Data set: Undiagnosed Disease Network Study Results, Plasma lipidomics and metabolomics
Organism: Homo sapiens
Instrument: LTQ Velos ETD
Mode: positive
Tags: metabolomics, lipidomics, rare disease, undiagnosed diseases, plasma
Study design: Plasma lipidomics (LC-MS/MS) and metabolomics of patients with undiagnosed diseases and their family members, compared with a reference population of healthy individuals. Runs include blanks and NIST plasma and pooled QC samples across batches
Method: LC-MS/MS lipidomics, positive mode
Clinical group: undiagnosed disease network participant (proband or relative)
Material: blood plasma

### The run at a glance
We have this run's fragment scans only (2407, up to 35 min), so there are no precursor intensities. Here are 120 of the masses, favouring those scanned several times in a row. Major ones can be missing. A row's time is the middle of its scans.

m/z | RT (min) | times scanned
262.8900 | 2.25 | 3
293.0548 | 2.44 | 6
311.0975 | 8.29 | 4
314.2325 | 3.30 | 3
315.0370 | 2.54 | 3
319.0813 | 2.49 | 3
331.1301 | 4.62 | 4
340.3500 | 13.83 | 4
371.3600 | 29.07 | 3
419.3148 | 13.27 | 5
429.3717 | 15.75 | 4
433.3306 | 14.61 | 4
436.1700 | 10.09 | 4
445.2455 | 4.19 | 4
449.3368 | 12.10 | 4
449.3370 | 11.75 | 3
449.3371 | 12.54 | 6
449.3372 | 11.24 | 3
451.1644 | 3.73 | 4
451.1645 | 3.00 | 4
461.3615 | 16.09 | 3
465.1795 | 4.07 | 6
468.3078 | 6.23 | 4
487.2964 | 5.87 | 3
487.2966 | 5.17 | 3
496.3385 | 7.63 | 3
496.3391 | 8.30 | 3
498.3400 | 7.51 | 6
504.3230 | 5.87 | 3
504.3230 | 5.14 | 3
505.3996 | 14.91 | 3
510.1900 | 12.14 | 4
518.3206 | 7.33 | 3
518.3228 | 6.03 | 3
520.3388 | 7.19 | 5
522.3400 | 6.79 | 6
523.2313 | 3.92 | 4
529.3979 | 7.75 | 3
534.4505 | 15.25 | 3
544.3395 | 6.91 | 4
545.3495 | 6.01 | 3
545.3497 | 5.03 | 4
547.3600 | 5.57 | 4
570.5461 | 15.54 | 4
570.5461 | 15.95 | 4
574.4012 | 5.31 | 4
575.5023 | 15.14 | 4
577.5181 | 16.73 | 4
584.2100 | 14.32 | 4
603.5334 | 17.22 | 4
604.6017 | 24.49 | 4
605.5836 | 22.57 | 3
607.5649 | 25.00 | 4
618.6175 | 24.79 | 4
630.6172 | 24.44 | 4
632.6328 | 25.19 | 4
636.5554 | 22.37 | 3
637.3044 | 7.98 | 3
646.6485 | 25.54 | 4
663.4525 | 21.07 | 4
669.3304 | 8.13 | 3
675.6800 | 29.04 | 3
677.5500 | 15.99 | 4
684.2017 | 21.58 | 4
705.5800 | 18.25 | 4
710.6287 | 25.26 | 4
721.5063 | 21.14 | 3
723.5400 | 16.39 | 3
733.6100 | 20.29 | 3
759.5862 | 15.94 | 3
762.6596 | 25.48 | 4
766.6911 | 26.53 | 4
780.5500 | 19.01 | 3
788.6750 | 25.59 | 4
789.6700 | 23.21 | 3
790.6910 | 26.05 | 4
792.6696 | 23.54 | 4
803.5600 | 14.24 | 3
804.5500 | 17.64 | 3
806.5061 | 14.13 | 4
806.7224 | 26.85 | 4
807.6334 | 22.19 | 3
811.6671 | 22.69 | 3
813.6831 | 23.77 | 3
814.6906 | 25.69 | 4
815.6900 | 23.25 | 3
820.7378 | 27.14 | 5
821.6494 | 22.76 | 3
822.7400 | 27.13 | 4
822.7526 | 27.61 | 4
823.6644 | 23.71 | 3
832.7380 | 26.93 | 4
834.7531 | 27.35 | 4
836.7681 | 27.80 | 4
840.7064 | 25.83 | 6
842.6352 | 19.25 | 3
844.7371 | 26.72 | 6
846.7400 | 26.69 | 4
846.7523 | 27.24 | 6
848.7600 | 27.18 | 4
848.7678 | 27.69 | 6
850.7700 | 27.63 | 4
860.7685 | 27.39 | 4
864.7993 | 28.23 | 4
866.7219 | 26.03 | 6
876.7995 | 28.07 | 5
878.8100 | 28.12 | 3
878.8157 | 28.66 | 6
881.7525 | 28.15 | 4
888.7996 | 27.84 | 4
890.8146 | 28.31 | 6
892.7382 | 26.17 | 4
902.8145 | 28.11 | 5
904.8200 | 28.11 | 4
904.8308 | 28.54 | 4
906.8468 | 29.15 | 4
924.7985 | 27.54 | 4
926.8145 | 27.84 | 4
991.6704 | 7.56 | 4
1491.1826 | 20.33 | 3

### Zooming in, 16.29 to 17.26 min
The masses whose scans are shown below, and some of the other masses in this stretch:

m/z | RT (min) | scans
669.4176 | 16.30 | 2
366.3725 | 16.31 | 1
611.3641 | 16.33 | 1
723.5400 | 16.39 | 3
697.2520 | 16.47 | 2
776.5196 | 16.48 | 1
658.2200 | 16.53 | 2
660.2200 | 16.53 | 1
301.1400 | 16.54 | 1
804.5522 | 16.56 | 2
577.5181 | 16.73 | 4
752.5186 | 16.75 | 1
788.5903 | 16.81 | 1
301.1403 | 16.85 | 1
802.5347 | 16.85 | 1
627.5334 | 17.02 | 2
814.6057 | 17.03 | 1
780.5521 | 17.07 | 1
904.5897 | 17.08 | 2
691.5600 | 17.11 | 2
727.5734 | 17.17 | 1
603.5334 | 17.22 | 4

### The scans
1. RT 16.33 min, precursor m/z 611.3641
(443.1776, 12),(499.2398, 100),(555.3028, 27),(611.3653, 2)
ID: Best ion formula, uncertain: C40H52O3P+. Class: Benzene and substituted derivatives.
Candidates for C40H51O3P [M+H]+, with the chance of each:
CC(C)(C)c1ccc(OP(Oc2ccc(-c3ccccc3)cc2)Oc2ccc(C(C)(C)C)cc2C(C)(C)C)c(C(C)(C)C)c1 (in silico), p=0.10
none of these, p=0.90
Fragment ions:
m/z 443.1776 C28H28O3P+ (loss of C12H24)
m/z 499.2398 C32H36O3P+ (loss of C8H16)
m/z 555.3028 C36H44O3P+ (loss of C4H8)
m/z 611.3653 C40H52O3P+ precursor

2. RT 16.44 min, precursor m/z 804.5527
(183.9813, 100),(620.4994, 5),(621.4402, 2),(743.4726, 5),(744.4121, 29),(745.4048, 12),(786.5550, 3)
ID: The ion is C46H79NO8P+. This scan alone may not settle the call. Much of the strong signal is not assigned to this ion.

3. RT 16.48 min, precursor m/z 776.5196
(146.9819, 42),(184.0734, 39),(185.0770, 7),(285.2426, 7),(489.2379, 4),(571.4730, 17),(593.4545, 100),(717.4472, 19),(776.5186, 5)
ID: Tentatively the lipid PC 34:4 (C42H76NO8P, [M+Na]+).
Fragment ions:
m/z 146.9819 C2H5NaO4P+
m/z 285.2426 C17H33O3+
m/z 489.2379 C25H39NaO6P+
m/z 571.4730 C37H63O4+
m/z 717.4472 C39H67NaO8P+ (loss of C3H9N)
m/z 776.5186 C42H76NNaO8P+ precursor

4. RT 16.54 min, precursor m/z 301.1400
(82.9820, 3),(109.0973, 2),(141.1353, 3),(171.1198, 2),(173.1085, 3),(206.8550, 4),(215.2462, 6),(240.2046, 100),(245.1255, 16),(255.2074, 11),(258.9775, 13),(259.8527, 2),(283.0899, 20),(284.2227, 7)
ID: The ion is C16H22NaO4+. Another ion of the same compound would help confirm this.

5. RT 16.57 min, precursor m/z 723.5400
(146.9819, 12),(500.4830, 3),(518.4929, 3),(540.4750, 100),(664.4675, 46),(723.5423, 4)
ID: Tentatively the lipid SM 34:2;O2 (C39H77N2O6P, [M+Na]+).
Fragment ions:
m/z 146.9819 C2H5NaO4P+
m/z 540.4750 C34H63NNaO2+ (loss of C5H14NO4P)
m/z 664.4675 C36H68NNaO6P+ (loss of C3H9N)
m/z 723.5423 C39H77N2NaO6P+ precursor

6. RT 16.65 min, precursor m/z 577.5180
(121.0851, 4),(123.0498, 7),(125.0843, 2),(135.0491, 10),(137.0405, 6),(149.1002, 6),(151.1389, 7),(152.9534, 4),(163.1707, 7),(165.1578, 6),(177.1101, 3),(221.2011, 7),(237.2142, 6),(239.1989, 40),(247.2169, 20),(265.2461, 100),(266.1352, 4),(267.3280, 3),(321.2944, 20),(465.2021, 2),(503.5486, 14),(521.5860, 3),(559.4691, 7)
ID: The ion is C37H69O4+. This scan alone may not settle the call. Much of the strong signal is not assigned to this ion.

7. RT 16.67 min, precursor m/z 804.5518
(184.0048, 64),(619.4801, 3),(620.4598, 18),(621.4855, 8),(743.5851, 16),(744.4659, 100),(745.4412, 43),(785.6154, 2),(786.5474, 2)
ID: Best ion formula, uncertain: C46H79NO8P+.

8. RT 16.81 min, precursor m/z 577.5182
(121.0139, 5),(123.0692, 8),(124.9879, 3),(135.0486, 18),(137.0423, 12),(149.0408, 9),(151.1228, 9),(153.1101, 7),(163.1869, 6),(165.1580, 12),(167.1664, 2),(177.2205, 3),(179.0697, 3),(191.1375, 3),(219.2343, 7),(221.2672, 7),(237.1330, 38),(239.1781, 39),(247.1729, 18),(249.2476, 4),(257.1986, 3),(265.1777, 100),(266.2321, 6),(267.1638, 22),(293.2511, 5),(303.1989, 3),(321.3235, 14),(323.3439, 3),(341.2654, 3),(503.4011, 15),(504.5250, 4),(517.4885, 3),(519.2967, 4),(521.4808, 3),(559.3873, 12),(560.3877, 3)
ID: The ion is C37H69O4+. This scan alone may not settle the call.

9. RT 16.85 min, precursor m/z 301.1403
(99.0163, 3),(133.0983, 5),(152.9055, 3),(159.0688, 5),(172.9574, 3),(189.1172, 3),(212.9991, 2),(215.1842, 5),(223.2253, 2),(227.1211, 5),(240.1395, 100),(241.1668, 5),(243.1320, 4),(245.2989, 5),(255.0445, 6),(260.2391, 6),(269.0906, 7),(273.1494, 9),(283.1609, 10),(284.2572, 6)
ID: The ion is C16H22NaO4+. Another ion of the same compound would help confirm this.

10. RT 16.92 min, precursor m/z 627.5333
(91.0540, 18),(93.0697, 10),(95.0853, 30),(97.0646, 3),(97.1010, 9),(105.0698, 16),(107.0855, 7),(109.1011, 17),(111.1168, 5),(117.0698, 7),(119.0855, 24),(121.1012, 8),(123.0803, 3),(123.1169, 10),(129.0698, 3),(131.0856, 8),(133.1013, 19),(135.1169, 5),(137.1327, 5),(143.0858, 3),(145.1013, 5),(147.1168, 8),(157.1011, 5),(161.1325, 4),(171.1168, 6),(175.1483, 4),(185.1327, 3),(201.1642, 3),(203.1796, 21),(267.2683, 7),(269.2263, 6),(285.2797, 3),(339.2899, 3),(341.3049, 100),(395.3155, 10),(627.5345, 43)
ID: Best ion formula, uncertain: C41H71O4+.
Fragment ions:
m/z 91.0540 C7H7+
m/z 93.0697 C7H9+
m/z 95.0853 C7H11+
m/z 97.1010 C7H13+
m/z 105.0698 C8H9+
m/z 107.0855 C8H11+
m/z 109.1011 C8H13+
m/z 111.1168 C8H15+
m/z 117.0698 C9H9+
m/z 119.0855 C9H11+
m/z 121.1012 C9H13+
m/z 123.1169 C9H15+
m/z 131.0856 C10H11+
m/z 133.1013 C10H13+
m/z 135.1169 C10H15+
m/z 137.1327 C10H17+
m/z 145.1013 C11H13+
m/z 147.1168 C11H15+
m/z 157.1011 C12H13+
m/z 161.1325 C12H17+
m/z 171.1168 C13H15+
m/z 175.1483 C13H19+
m/z 203.1796 C15H23+
m/z 267.2683 C18H35O+
m/z 269.2263 C20H29+
m/z 341.3049 C21H41O3+
m/z 395.3155 C24H43O4+
m/z 627.5345 C41H71O4+ precursor

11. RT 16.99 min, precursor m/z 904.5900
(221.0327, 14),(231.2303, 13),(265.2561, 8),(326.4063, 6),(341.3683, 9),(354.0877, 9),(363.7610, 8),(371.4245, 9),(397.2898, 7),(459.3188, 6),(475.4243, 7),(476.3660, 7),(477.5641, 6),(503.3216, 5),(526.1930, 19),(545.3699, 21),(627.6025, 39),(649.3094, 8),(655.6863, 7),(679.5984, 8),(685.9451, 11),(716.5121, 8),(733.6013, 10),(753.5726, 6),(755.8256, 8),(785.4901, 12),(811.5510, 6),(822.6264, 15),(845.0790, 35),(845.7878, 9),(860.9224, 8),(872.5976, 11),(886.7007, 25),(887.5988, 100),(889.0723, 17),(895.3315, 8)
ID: Best ion formula, uncertain: C47H87NO13P+. Much of the strong signal is not assigned to this ion.

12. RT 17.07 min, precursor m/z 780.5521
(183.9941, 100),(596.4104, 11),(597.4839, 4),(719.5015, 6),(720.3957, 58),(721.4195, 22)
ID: Likely the lipid PC 36:5 (C44H78NO8P, [M+H]+).
Fragment ions:
m/z 597.4839 C32H70O7P+ (loss of C12H9NO)
m/z 719.5015 C42H72O7P+ (loss of C2H7NO)

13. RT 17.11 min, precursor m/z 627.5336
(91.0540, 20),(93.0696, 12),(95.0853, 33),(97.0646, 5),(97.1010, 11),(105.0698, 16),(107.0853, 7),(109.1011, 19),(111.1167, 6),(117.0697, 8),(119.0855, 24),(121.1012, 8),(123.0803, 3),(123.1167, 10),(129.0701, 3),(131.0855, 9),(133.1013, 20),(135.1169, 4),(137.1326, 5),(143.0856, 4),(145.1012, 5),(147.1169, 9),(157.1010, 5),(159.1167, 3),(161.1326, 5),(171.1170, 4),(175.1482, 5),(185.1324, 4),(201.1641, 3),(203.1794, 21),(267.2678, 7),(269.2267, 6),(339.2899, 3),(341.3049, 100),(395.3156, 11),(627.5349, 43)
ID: Best ion formula, uncertain: C41H71O4+.
Fragment ions:
m/z 91.0540 C7H7+
m/z 93.0696 C7H9+
m/z 95.0853 C7H11+
m/z 97.0646 C6H9O+
m/z 97.1010 C7H13+
m/z 105.0698 C8H9+
m/z 107.0853 C8H11+
m/z 109.1011 C8H13+
m/z 111.1167 C8H15+
m/z 117.0697 C9H9+
m/z 119.0855 C9H11+
m/z 121.1012 C9H13+
m/z 123.1167 C9H15+
m/z 131.0855 C10H11+
m/z 133.1013 C10H13+
m/z 137.1326 C10H17+
m/z 145.1012 C11H13+
m/z 147.1169 C11H15+
m/z 157.1010 C12H13+
m/z 161.1326 C12H17+
m/z 171.1170 C13H15+
m/z 175.1482 C13H19+
m/z 203.1794 C15H23+
m/z 267.2678 C18H35O+
m/z 269.2267 C20H29+
m/z 341.3049 C21H41O3+
m/z 395.3156 C24H43O4+
m/z 627.5349 C41H71O4+ precursor

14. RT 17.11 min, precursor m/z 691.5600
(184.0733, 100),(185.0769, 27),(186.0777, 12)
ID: Reads as inorganic or metal-containing ion. This scan alone may not settle the call.

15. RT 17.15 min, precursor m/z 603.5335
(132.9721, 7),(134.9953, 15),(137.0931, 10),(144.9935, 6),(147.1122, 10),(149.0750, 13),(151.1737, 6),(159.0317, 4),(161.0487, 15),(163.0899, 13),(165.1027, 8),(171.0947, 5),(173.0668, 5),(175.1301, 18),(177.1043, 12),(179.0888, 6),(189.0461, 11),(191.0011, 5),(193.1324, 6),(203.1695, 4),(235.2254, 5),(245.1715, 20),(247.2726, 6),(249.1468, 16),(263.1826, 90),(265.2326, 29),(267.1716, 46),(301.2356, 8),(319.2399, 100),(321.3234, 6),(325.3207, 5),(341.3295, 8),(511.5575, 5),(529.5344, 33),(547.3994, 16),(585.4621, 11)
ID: Best ion formula, uncertain: C39H71O4+. Much of the strong signal is not assigned to this ion.

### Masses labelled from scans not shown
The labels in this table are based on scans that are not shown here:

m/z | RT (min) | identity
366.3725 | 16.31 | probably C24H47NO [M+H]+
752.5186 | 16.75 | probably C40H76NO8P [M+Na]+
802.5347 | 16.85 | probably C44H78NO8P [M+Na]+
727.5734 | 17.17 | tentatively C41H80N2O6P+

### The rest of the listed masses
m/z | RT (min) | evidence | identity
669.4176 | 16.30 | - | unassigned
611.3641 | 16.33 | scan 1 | tentatively C40H52O3P+
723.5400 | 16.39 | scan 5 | tentatively SM 34:2;O2, C39H77N2O6P [M+Na]+
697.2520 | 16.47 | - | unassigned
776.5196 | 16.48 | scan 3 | tentatively PC 34:4, C42H76NO8P [M+Na]+
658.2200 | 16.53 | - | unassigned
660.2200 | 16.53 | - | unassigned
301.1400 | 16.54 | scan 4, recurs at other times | probably C16H22NaO4+ (perhaps background, or a peak's tail)
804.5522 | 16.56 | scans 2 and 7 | probably C46H79NO8P+ (the spectrum may be mixed)
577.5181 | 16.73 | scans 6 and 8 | probably C37H69O4+ (the spectrum may be mixed)
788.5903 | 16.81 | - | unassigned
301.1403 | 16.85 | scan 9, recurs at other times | probably C16H22NaO4+ (perhaps background, or a peak's tail)
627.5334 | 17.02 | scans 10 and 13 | tentatively C41H71O4+
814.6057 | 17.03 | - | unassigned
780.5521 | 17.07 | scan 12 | likely PC 36:5, C44H78NO8P [M+H]+
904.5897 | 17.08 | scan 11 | tentatively C47H87NO13P+ (the spectrum may be mixed)
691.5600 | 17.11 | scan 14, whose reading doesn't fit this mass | unassigned
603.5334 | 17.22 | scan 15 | tentatively C39H71O4+ (the spectrum may be mixed)